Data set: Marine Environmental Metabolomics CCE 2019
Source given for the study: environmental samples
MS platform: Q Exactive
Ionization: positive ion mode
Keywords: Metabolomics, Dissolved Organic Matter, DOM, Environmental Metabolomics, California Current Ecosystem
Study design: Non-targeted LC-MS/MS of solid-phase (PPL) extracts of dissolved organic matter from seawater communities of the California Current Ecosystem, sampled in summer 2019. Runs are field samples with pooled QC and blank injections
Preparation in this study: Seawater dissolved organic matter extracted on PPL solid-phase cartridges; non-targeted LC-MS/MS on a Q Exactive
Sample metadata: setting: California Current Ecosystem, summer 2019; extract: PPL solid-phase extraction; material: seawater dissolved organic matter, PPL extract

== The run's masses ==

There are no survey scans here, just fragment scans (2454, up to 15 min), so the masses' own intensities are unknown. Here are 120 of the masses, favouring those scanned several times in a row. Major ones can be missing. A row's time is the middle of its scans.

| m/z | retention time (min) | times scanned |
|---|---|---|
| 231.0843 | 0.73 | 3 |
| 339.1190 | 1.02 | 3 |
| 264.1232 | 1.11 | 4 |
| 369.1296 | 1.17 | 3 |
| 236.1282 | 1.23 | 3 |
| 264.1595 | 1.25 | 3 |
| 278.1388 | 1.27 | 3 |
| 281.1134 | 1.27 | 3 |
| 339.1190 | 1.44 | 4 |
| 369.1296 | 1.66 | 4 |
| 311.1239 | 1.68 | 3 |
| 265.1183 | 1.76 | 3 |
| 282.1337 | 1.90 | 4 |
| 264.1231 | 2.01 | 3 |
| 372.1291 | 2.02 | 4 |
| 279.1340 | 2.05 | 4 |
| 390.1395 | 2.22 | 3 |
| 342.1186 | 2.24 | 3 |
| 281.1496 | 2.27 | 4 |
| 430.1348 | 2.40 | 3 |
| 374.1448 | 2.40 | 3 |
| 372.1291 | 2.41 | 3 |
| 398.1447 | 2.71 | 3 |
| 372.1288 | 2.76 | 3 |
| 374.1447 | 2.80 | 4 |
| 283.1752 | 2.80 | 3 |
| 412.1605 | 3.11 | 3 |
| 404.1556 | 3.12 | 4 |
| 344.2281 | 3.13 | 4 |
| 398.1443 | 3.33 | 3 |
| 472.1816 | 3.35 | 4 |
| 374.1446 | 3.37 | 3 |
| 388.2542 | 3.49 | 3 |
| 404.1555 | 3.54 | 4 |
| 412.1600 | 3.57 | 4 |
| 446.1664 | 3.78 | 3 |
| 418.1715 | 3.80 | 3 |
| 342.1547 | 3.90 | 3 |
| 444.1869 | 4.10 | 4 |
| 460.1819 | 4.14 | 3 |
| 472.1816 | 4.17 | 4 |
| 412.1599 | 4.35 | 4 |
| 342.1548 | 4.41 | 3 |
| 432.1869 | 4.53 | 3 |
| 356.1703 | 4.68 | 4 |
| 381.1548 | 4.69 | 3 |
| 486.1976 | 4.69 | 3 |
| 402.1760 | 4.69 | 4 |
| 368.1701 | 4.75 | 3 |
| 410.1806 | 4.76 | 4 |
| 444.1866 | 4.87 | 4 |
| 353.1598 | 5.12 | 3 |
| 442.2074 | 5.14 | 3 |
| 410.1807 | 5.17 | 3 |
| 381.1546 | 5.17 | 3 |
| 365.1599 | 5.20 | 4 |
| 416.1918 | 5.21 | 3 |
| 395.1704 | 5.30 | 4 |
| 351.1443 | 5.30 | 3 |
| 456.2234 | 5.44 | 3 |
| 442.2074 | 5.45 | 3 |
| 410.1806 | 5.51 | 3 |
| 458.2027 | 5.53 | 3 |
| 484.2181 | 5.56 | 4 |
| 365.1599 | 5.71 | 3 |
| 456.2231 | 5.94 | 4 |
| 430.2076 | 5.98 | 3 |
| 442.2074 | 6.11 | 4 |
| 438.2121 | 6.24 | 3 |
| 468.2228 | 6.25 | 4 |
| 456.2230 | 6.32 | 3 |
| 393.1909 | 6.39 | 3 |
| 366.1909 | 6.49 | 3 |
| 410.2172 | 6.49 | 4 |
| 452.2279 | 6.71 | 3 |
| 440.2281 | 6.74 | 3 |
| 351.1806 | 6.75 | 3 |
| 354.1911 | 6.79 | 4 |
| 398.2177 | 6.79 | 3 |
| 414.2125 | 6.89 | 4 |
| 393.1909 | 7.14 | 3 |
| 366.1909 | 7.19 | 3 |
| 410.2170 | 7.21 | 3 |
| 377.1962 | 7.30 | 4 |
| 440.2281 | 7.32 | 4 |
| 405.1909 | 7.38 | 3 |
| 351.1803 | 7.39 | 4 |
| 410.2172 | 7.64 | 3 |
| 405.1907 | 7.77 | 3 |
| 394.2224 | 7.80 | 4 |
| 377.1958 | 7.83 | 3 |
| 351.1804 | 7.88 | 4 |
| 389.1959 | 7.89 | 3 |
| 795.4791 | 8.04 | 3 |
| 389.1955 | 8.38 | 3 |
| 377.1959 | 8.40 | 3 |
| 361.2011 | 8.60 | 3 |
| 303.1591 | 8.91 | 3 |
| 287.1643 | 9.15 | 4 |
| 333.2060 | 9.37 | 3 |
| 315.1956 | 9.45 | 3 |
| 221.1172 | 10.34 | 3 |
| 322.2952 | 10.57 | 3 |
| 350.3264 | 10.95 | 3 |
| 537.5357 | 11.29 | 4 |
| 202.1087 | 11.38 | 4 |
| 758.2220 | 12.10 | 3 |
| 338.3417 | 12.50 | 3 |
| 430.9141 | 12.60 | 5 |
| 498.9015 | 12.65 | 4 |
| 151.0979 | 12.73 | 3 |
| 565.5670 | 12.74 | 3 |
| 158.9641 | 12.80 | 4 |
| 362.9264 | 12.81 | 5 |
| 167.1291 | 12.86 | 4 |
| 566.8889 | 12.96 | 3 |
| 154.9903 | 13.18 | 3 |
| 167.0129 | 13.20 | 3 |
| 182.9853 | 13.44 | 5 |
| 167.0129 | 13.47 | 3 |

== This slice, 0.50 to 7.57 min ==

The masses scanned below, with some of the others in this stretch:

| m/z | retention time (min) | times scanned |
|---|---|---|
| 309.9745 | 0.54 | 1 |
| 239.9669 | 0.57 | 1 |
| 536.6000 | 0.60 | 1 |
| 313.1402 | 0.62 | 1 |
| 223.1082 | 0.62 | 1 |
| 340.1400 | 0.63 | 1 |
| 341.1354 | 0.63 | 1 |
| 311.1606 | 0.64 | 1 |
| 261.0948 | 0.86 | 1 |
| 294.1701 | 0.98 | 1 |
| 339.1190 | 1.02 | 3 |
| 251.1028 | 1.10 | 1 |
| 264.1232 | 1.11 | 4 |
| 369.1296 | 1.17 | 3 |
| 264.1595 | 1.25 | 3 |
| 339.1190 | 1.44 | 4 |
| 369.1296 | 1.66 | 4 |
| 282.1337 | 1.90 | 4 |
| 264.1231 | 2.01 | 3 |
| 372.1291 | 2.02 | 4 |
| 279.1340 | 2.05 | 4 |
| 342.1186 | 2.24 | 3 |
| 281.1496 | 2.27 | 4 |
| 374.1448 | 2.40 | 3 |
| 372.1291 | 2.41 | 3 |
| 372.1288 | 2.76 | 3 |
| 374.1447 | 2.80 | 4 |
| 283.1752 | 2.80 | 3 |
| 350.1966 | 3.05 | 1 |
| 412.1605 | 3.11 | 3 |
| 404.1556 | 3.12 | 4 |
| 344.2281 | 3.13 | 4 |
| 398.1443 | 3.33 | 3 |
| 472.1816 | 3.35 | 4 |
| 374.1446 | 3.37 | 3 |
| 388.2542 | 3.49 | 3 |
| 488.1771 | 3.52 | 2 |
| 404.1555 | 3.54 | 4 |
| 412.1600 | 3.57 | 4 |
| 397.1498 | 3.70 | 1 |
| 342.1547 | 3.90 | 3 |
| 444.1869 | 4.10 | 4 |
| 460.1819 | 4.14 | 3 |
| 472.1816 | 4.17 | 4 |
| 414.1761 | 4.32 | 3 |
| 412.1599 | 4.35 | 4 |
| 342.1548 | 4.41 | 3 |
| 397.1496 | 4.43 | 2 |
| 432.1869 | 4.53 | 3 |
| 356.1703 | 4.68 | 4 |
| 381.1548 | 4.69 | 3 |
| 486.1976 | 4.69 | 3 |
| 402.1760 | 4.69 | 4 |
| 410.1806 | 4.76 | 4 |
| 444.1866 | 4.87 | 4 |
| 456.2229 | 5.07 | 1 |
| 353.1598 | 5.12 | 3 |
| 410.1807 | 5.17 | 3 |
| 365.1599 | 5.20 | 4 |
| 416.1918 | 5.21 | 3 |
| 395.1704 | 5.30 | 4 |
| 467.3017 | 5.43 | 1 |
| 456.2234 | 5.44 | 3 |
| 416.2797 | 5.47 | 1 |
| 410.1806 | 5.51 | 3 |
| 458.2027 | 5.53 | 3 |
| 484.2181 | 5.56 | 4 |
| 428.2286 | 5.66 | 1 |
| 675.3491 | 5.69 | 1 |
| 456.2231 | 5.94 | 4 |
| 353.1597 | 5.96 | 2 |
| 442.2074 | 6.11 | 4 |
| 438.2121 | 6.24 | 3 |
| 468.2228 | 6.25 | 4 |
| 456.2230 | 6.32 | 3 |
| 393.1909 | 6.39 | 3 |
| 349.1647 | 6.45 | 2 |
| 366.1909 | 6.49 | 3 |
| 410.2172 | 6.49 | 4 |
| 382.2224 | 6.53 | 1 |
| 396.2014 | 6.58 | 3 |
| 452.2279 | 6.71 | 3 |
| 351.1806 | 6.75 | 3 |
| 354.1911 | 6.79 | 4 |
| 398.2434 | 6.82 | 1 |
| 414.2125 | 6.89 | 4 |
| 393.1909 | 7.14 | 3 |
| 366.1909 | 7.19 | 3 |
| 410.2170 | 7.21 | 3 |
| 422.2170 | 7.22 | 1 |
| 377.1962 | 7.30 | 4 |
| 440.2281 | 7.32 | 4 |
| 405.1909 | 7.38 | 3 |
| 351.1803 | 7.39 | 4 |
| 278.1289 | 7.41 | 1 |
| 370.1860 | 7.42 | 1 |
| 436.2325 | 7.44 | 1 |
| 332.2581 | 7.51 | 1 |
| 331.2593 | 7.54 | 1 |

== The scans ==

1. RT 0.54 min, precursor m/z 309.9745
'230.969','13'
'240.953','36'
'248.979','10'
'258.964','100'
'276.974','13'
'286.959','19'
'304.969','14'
Reads as inorganic or metal-containing ion.

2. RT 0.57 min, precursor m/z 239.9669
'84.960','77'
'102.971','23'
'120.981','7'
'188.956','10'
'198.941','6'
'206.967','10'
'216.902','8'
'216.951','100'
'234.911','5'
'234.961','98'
Reads as inorganic or metal-containing ion.

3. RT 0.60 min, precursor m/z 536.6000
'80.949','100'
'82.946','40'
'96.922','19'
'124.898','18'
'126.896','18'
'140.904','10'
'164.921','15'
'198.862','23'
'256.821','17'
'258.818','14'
Reads as inorganic or metal-containing ion.

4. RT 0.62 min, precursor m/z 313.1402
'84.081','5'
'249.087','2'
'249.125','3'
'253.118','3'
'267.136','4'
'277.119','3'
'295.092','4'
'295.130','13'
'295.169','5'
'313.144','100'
Mass differences fit H2O to 295.130, 2 H2O to 277.119, CH2O2 to 267.136, CH2O2 + H2O to 249.125. By mass alone: 84.081 C5H10N+.

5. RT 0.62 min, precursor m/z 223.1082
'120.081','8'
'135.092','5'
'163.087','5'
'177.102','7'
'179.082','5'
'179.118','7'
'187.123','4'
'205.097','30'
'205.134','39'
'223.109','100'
Mass differences fit H2O to 205.097, C2H4O2 to 163.087. Likely formula C11H14N2O3 ([M+H]+, ion C11H15N2O3+).

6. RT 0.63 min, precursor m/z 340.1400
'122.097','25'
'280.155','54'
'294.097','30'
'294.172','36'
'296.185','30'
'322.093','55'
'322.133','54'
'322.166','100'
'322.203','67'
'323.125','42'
By mass alone: 122.097 C8H12N+.

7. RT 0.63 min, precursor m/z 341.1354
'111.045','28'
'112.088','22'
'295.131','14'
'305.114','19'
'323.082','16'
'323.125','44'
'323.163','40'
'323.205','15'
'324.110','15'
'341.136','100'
Mass differences fit NH3 to 324.110, H2O to 323.125, 2 H2O to 305.114, CH2O2 to 295.131. By mass alone: 112.088 C5H10N3+, 111.045 C6H7O2+.

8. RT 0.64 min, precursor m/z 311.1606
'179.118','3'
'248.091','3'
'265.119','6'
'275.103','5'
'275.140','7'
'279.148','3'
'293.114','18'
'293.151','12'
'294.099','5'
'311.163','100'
Mass differences fit H2O to 293.151, 2 H2O to 275.140, C2H6O to 265.119, C5H8O4 to 179.118. Tentative composition C15H23N2O5+.

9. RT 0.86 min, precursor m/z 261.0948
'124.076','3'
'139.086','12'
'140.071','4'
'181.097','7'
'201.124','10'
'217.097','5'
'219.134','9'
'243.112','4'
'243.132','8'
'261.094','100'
By mass alone: 140.071 C7H10NO2+, 124.076 C7H10NO+.

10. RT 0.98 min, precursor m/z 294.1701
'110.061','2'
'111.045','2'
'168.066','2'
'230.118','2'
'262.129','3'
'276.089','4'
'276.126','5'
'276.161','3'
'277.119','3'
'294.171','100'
Mass differences fit H2O to 276.161. Tentative composition C16H24NO4+.

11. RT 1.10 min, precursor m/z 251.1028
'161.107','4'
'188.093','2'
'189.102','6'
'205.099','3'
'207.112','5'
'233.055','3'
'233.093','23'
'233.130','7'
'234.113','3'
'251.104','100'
Mass differences fit H2O to 233.093, CH2O2 to 205.099. The ion is C12H15N2O4+.

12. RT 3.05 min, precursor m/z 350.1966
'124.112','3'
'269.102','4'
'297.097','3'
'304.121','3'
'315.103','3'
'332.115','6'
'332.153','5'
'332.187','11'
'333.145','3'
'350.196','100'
Mass differences fit H2O to 332.187. Tentative composition C19H28NO5+.

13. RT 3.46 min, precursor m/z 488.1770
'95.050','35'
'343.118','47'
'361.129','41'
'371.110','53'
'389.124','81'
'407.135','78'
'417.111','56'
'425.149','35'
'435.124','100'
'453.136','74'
Likely formula C21H26O12 ([M+NH4]+, ion C21H30NO12+).

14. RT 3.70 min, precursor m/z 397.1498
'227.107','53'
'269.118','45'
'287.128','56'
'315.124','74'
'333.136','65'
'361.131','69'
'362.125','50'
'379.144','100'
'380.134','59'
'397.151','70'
Mass differences fit 2 H2O to 361.131, CH2O2 + H2O to 333.136. Likely formula C19H24O9 ([M+H]+, ion C19H25O9+).

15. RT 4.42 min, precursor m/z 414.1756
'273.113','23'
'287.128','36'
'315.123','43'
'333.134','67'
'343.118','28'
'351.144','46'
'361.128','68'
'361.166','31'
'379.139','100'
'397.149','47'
Mass differences fit H2O + NH3 to 379.139. Likely formula C19H24O9 ([M+NH4]+, ion C19H28NO9+).

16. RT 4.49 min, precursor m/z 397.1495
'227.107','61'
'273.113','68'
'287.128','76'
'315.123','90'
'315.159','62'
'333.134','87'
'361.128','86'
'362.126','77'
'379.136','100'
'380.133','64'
Mass differences fit CH2O2 + H2O to 333.134. Likely formula C19H24O9 ([M+H]+, ion C19H25O9+).

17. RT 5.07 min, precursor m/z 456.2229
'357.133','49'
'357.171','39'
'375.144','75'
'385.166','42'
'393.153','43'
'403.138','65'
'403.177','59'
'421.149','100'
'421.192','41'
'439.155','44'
Likely formula C22H30O9 ([M+NH4]+, ion C22H34NO9+).

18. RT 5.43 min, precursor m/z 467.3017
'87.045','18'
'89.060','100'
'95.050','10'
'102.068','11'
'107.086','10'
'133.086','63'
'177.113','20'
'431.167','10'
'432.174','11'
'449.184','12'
By mass alone: 133.086 C6H13O3+, 107.086 C8H11+, 95.050 C6H7O+, 89.060 C4H9O2+, 87.045 C4H7O2+.

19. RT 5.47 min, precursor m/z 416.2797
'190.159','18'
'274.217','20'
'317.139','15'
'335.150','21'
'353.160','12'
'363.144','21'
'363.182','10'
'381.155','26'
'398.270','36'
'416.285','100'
Mass differences fit H2O to 398.270.

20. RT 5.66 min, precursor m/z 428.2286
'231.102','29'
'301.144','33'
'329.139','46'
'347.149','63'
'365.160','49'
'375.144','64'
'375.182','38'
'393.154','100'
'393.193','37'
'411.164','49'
Mass differences fit H2O + NH3 to 393.193. Likely formula C21H30O8 ([M+NH4]+, ion C21H34NO8+).

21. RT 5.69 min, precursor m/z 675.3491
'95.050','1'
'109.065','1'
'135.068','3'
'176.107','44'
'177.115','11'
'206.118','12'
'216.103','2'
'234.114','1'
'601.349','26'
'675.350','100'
Mass differences fit C2H2O3 to 601.349. Tentative formulas, best first: C35H51N2O11+ 0.30.

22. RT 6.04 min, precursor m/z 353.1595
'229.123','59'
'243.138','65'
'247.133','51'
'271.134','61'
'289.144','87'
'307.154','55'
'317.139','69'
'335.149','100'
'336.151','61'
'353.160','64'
Mass differences fit 2 H2O to 317.139, CH2O2 to 307.154, CH2O2 + H2O to 289.144. Likely formula C18H24O7 ([M+H]+, ion C18H25O7+).

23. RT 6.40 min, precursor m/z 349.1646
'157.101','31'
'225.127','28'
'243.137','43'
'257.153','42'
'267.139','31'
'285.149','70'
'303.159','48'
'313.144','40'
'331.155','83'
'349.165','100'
Mass differences fit H2O to 331.155, 2 H2O to 313.144, CH2O2 to 303.159, CH2O2 + H2O to 285.149. Likely formula C19H24O6 ([M+H]+, ion C19H25O6+).

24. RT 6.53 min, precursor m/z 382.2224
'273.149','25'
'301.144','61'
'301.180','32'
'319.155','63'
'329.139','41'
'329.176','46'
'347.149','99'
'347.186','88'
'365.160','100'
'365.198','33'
Mass differences fit NH3 to 365.198, H2O + NH3 to 347.186. Likely formula C20H28O6 ([M+NH4]+, ion C20H32NO6+).

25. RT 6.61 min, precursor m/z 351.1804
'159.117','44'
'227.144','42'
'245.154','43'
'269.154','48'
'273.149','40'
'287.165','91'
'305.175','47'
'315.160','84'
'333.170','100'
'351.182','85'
Mass differences fit 2 H2O to 315.160, CH2O2 to 305.175, CH2O2 + H2O to 287.165. Likely formula C19H26O6 ([M+H]+, ion C19H27O6+).

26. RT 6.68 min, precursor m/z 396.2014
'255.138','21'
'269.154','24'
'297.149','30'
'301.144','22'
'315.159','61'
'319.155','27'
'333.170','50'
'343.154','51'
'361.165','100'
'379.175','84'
Mass differences fit NH3 to 379.175, H2O + NH3 to 361.165. Likely formula C20H26O7 ([M+NH4]+, ion C20H30NO7+).

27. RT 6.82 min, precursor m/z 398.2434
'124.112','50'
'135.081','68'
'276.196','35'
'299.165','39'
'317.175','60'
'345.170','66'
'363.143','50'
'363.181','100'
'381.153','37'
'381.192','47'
Likely calcium adduct ion: CaC17H39N2O4Na+.

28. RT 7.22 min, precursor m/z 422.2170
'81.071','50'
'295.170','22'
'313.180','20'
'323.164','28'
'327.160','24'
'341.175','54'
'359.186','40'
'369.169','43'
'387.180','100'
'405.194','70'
Mass differences fit H2O + NH3 to 387.180. Likely formula C22H28O7 ([M+NH4]+, ion C22H32NO7+).

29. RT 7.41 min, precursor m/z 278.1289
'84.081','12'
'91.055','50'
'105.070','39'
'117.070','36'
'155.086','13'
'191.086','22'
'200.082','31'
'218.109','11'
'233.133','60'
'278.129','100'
Mass differences fit C6H6 to 200.082. Tentative composition C17H16N3O+. This spectrum alone may not be enough to confirm it.

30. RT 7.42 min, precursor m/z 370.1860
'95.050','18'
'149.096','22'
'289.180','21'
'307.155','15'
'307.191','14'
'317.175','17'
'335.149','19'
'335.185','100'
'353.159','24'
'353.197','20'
Mass differences fit NH3 to 353.159, H2O + NH3 to 335.149. Likely formula C18H24O7 ([M+NH4]+, ion C18H28NO7+).

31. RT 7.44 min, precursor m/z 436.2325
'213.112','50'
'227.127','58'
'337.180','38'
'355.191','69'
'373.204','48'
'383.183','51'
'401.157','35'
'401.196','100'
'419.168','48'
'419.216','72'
Mass differences fit H2O + NH3 to 401.196.

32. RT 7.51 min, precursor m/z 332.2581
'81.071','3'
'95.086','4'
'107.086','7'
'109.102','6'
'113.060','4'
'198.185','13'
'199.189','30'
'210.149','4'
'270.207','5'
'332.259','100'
By mass alone: 113.060 C6H9O2+, 109.102 C8H13+, 107.086 C8H11+, 95.086 C7H11+, 81.071 C6H9+.

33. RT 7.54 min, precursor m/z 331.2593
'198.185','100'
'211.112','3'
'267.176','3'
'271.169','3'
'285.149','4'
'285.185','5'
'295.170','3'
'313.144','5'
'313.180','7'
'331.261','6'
Likely formula C17H34N2O4 ([M+H]+, ion C17H35N2O4+).
Ranked candidates for C17H34N2O4 [M+H]+:
- CCCCCCCCCC(=O)NCCN(CCO)CCC(=O)O: 0.27
- other: 0.73

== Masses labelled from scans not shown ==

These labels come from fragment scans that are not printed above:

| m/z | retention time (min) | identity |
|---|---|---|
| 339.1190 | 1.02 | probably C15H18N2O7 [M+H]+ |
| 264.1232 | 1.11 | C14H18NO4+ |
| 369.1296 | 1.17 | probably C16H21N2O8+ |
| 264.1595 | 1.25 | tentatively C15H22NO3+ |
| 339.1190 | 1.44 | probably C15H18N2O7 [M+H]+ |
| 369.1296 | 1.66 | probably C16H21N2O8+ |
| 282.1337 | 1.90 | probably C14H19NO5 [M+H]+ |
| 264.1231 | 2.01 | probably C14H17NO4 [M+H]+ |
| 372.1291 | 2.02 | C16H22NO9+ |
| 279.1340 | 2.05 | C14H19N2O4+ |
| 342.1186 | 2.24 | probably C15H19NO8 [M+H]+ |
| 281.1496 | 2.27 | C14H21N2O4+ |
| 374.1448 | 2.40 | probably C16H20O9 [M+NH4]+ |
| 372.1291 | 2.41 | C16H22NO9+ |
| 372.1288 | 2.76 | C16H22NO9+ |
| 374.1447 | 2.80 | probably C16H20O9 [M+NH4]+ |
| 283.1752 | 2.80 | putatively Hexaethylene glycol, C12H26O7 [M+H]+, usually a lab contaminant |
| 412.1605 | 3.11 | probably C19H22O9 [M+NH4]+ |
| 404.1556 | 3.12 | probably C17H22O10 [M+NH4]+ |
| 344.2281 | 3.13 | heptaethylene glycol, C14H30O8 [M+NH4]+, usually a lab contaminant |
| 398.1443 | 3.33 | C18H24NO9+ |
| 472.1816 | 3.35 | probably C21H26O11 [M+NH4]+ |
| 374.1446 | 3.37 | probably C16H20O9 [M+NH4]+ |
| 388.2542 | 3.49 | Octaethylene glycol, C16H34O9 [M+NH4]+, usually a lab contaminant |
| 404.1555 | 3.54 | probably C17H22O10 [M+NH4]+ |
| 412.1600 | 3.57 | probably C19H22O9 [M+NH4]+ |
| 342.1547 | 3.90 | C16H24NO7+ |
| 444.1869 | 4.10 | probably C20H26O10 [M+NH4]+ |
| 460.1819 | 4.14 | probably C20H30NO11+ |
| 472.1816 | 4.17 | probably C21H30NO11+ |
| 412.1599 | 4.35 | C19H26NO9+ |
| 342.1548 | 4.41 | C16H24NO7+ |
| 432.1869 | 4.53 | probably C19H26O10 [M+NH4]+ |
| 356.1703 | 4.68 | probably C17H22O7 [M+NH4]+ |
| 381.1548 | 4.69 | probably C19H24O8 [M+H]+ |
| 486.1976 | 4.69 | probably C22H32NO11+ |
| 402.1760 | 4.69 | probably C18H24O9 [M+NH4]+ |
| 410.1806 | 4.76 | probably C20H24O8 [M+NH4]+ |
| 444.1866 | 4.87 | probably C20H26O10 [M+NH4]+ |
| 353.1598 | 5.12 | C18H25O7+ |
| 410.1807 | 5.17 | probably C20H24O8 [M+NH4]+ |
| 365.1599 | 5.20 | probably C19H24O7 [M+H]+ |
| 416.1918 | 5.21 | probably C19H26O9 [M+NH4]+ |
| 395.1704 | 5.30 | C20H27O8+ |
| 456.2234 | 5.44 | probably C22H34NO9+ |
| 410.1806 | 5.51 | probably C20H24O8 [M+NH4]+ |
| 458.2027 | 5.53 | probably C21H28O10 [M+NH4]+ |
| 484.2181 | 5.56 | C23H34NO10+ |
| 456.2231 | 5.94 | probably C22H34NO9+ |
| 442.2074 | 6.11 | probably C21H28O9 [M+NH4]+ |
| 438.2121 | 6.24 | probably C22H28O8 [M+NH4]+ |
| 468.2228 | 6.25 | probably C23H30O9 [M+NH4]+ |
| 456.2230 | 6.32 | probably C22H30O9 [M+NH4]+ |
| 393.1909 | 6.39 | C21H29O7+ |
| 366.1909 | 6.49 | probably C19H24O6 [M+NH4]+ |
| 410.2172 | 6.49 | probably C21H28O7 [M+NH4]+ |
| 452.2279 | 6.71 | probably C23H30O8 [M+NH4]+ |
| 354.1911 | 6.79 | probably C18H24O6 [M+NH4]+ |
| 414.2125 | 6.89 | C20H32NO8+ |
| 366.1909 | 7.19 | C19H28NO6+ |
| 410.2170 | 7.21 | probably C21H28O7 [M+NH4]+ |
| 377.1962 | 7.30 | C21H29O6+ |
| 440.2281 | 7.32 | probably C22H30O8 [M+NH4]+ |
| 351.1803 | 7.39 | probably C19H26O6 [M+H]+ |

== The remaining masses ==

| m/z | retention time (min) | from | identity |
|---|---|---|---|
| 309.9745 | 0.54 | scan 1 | probably an inorganic or metal-containing ion |
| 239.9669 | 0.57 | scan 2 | probably an inorganic or metal-containing ion |
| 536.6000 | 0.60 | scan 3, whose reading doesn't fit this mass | no label |
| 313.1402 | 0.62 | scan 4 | no label |
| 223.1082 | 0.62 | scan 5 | probably C11H14N2O3 [M+H]+ |
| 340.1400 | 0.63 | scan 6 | no label |
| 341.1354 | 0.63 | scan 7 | no label |
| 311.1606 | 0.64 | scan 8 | tentatively C15H23N2O5+ |
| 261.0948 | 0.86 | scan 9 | no label |
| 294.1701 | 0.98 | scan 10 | tentatively C16H24NO4+ |
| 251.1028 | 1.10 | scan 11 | probably C12H15N2O4+ |
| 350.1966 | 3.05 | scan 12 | tentatively C19H28NO5+ |
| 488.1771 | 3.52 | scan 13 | probably C21H26O12 [M+NH4]+ |
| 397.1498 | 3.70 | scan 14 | probably C19H24O9 [M+H]+ |
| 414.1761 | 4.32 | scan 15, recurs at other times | probably C19H24O9 [M+NH4]+ (perhaps background, or a peak's tail) |
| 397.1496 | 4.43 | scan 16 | probably C19H24O9 [M+H]+ |
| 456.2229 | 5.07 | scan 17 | probably C22H30O9 [M+NH4]+ |
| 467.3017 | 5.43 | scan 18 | no label |
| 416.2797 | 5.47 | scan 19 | no label |
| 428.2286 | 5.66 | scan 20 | probably C21H30O8 [M+NH4]+ |
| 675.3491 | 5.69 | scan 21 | no label |
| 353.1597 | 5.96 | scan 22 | probably C18H24O7 [M+H]+ |
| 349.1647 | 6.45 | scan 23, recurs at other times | probably C19H24O6 [M+H]+ (perhaps background, or a peak's tail) |
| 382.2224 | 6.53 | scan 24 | probably C20H28O6 [M+NH4]+ |
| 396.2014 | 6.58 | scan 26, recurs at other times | probably C20H26O7 [M+NH4]+ (perhaps background, or a peak's tail) |
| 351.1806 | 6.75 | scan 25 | probably C19H26O6 [M+H]+ |
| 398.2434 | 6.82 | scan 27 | probably a calcium adduct ion |
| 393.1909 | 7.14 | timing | probably [M+H]+ of the molecule that gives 410.2170 (C21H28O7) |
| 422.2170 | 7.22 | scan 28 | probably C22H28O7 [M+NH4]+ |
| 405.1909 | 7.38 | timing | probably [M+H-H2O]+ of the molecule that gives 440.2281 (C22H30O8) |
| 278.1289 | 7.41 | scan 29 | tentatively C17H16N3O+ |
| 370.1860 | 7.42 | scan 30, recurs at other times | probably C18H24O7 [M+NH4]+ (perhaps background, or a peak's tail) |
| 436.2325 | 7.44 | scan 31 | no label |
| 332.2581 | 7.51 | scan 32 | no label |
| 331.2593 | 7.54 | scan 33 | probably C17H34N2O4 [M+H]+ |

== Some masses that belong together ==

- At 7.21 min, 2 masses probably come from one molecule, C21H28O7: 410.2170 [M+NH4]+ and 393.1909 [M+H]+.
- At 7.32 min, 2 masses probably come from one molecule, C22H30O8: 440.2281 [M+NH4]+ and 405.1909 [M+H-H2O]+.